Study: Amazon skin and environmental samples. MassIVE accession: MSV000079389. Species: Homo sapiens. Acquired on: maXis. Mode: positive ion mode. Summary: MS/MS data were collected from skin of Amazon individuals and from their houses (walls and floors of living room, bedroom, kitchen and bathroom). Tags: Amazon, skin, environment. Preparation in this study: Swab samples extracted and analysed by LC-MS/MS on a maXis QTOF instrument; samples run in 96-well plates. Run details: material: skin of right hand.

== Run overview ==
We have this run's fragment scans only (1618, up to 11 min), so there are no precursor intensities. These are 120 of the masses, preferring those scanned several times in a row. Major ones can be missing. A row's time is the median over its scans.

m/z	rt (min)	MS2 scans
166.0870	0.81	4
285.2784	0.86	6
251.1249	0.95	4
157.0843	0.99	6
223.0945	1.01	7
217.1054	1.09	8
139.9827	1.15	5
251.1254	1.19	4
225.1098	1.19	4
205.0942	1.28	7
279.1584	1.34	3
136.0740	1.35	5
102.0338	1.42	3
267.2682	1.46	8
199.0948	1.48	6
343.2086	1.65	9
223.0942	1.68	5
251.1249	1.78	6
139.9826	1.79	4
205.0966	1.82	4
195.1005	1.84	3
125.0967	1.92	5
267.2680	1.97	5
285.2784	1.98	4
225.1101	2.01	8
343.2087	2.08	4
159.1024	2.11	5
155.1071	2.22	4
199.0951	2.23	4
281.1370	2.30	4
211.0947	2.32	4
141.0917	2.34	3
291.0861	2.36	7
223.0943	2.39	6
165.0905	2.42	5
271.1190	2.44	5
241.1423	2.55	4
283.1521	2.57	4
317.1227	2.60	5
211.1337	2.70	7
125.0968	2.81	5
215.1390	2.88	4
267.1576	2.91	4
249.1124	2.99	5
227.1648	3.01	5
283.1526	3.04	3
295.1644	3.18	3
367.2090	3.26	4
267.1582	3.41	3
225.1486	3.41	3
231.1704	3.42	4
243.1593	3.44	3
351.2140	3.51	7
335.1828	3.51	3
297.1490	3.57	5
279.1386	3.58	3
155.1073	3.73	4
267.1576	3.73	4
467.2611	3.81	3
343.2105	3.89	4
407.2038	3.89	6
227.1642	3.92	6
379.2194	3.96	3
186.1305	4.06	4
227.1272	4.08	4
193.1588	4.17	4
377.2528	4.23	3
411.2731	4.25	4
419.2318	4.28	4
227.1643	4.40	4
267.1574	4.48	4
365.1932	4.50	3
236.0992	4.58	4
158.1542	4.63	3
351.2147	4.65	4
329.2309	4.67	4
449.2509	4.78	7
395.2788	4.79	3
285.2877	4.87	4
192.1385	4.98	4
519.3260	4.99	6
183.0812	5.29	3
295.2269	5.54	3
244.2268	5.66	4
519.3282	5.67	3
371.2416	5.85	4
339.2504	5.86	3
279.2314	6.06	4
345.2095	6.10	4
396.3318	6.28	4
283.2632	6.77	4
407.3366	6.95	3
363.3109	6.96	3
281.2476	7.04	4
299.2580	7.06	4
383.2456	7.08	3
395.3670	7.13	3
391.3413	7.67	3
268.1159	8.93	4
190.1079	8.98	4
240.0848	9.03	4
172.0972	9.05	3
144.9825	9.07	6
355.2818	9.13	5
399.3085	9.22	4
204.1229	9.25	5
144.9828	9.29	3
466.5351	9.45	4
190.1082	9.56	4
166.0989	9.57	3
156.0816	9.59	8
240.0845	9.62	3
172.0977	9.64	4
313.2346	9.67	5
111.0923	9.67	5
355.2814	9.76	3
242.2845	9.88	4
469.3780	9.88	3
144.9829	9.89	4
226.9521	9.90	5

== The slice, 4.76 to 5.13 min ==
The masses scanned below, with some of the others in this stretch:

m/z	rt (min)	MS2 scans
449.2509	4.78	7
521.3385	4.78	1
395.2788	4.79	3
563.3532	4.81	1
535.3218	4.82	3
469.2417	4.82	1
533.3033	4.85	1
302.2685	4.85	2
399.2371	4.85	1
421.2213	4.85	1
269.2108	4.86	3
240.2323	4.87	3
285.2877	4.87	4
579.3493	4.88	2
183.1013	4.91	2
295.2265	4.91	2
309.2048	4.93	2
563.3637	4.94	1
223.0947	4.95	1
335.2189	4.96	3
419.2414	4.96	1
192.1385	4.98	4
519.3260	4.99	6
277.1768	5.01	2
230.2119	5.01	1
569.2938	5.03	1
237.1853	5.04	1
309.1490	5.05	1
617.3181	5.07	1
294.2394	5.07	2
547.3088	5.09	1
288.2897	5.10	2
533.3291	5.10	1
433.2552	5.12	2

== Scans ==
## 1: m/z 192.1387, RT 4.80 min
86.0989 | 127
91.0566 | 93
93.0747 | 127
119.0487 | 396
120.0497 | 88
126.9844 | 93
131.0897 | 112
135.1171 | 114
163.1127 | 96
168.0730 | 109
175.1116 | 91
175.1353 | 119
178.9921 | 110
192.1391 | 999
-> Ion C12H18NO+, likely [M+H]+ of C12H17NO; structure open.

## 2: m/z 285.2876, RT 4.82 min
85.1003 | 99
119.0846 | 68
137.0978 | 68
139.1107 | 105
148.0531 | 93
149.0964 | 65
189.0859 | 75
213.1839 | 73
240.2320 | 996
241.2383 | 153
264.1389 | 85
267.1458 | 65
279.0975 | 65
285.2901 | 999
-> Low-mass fragments fit 85.1003 C6H13+. No formula scored well. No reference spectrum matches.

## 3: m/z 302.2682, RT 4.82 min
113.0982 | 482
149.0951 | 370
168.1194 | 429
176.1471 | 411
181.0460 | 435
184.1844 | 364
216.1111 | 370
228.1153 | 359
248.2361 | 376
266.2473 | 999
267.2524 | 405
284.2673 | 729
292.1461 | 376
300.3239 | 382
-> Tentative composition C17H36NO3+. A better scan would help confirm this. Some main peaks are unassigned, so the spectrum may be mixed.

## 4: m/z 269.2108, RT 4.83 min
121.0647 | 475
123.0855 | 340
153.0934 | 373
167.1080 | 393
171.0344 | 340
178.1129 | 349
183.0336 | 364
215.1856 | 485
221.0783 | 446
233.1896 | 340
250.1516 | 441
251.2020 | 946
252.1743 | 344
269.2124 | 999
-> Composition C16H29O3+; not identified further. Some main peaks are unassigned, so the spectrum may be mixed.

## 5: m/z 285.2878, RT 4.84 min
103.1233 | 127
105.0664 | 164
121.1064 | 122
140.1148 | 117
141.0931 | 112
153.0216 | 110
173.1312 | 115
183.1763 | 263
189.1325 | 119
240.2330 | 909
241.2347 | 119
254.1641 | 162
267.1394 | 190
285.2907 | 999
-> No formula scored well. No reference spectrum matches.

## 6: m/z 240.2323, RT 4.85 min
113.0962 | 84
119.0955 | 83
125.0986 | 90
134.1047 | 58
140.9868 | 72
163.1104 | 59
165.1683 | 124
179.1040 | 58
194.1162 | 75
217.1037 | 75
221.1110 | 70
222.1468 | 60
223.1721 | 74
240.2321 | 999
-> Tentative composition C15H30NO+. A better scan would help confirm this.

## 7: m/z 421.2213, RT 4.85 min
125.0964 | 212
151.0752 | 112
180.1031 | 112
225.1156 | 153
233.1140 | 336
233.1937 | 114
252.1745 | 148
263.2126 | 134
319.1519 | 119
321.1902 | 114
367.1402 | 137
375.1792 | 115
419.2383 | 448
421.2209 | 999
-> Tentative composition C21H34NaO7+. Another ion of the same compound would help confirm this.

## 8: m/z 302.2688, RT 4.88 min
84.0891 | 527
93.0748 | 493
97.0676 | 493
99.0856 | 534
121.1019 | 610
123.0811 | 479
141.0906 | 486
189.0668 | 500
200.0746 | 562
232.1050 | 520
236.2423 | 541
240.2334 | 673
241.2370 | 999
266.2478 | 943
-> Tentative composition C17H36NO3+. A better scan would help confirm this. Some main peaks are unassigned, so the spectrum may be mixed.

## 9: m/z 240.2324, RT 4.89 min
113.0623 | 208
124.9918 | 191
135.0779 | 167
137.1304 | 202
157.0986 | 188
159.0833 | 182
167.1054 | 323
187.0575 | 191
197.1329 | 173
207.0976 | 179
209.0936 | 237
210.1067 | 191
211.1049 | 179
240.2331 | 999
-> Tentative composition C15H30NO+. Some main peaks are unassigned, so the spectrum may be mixed.

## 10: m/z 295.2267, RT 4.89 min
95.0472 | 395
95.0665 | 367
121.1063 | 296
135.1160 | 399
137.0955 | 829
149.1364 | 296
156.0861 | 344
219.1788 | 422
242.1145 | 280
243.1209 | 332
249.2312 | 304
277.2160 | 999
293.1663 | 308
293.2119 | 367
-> Mass differences fit H2O to 277.2160. No formula scored well. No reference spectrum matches.

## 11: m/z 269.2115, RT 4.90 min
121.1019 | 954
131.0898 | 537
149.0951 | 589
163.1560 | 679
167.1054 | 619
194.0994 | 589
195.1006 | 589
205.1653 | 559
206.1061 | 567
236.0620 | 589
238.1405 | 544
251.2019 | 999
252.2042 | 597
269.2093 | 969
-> Composition C16H29O3+; not identified further. Some main peaks are unassigned, so the spectrum may be mixed.

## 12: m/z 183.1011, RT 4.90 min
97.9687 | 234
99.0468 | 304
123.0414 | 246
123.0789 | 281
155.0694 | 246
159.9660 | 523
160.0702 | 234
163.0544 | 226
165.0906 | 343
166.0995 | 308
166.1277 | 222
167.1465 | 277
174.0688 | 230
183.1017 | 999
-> Tentative composition C10H15O3+. A better scan would help confirm this. Some main peaks are unassigned, so the spectrum may be mixed.

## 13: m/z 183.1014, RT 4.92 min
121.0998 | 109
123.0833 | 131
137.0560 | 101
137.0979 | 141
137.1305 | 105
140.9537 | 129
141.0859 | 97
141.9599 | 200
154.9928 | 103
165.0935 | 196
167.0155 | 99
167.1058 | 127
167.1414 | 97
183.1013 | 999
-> Tentative composition C10H15O3+.

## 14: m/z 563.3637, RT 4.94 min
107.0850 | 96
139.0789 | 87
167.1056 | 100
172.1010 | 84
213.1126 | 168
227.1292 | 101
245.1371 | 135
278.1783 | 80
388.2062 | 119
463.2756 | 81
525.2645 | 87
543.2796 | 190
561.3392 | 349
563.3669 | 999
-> Low-mass fragments fit 107.0850 C8H11+. No formula scored well. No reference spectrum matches.

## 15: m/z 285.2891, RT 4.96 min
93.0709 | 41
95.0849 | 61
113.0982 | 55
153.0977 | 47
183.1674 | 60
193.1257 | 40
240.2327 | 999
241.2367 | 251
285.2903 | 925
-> Tentative composition C17H37N2O+. Confidence 0.59.
Fragment ions: 93.0709 C7H9+; 95.0849 C7H11+; 240.2327 C15H30NO+; 285.2903 C17H37N2O+ (precursor)

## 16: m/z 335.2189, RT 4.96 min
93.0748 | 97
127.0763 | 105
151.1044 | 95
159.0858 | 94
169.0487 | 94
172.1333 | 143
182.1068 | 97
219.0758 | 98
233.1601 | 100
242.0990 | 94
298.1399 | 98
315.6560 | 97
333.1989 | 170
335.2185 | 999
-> Tentative composition C18H32NaO4+. A better scan would help confirm this.

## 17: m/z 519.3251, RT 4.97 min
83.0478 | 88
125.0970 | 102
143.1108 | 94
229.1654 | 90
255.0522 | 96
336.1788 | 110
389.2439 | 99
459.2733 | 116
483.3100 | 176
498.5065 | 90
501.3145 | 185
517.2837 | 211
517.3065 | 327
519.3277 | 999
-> Mass differences fit H2O to 501.3145. Low-mass fragments fit 125.0970 C8H13O+. No formula scored well. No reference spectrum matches.

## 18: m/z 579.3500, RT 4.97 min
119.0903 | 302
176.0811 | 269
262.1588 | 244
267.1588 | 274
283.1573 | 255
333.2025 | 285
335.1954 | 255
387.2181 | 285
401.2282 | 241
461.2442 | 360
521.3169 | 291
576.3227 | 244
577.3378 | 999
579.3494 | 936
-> No formula scored well. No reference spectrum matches.

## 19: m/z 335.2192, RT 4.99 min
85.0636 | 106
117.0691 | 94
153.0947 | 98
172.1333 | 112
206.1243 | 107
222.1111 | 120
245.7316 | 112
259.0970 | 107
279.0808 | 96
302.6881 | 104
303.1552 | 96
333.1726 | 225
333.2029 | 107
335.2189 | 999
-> Tentative composition C18H32NaO4+. A better scan would help confirm this.

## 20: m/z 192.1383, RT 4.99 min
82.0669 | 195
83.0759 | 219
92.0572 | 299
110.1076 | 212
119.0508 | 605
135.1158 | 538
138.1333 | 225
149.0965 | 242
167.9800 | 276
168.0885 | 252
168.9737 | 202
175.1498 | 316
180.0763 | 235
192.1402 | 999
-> Low-mass fragments fit 149.0965 C10H13O+. No formula scored well. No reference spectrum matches.

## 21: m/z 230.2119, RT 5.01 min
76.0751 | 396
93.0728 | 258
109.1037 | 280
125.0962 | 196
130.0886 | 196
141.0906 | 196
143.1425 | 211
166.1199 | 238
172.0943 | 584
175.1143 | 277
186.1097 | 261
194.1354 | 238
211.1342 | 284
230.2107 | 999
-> Tentative composition C13H28NO2+. Some main peaks are unassigned, so the spectrum may be mixed.

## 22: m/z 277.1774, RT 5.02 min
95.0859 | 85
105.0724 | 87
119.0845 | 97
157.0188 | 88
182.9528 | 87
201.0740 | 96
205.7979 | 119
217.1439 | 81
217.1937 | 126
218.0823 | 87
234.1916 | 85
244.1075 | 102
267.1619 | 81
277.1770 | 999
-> Tentative composition C15H26NaO3+.

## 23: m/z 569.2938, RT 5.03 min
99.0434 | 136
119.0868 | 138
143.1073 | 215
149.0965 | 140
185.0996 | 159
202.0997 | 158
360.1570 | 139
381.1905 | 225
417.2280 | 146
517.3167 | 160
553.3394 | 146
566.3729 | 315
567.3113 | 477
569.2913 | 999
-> Low-mass fragments fit 149.0965 C10H13O+, 143.1073 C8H15O2+. No formula scored well. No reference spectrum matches.

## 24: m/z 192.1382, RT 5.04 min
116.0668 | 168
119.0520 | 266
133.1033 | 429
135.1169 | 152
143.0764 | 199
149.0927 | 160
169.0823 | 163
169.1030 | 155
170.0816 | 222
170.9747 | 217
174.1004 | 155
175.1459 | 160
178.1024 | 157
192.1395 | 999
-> Tentative composition C12H18NO+. Some main peaks are unassigned, so the spectrum may be mixed.

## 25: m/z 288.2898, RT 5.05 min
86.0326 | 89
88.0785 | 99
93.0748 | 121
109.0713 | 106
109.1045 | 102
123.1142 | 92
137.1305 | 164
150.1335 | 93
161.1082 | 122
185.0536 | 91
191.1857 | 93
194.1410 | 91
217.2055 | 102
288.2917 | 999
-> Tentative composition C17H38NO2+.

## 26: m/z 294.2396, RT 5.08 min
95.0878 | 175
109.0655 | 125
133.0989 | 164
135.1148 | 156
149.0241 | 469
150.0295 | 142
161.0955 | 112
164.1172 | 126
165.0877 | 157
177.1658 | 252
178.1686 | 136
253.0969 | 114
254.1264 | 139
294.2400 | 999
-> Tentative composition C16H33NNaO2+. Another ion of the same compound would help confirm this.

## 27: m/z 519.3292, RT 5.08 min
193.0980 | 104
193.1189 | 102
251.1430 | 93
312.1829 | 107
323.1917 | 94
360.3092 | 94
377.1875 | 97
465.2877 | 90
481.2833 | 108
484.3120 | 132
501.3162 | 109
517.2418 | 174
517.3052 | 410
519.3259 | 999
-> Tentative composition C28H48NaO7+.

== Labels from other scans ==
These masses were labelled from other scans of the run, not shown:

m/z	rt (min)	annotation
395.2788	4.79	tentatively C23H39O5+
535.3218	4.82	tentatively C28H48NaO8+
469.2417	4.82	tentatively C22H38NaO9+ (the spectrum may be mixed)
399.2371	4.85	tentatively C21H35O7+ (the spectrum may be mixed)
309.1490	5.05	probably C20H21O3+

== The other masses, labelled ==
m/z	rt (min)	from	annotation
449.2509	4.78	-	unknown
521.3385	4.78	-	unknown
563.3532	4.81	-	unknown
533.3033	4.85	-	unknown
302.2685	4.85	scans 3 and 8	tentatively C17H36NO3+ (the spectrum may be mixed)
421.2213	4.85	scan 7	tentatively C21H34NaO7+
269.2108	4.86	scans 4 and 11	probably C16H29O3+ (the spectrum may be mixed)
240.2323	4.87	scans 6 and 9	tentatively C15H30NO+
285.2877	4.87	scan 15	tentatively C17H37N2O+
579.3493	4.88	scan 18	unknown
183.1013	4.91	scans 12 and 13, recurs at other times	tentatively C10H15O3+ (the spectrum may be mixed) (perhaps background, or a peak's tail)
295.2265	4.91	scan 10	unknown
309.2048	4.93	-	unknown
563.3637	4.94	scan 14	unknown
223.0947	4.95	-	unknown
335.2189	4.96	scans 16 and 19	tentatively C18H32NaO4+
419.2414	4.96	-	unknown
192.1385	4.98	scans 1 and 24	probably C12H17NO [M+H]+
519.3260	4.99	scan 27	tentatively C28H48NaO7+
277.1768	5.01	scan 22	tentatively C15H26NaO3+
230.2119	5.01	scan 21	tentatively C13H28NO2+ (the spectrum may be mixed)
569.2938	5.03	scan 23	unknown
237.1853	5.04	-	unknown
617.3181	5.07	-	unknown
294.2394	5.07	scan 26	tentatively C16H33NNaO2+
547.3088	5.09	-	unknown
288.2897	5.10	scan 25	tentatively C17H38NO2+
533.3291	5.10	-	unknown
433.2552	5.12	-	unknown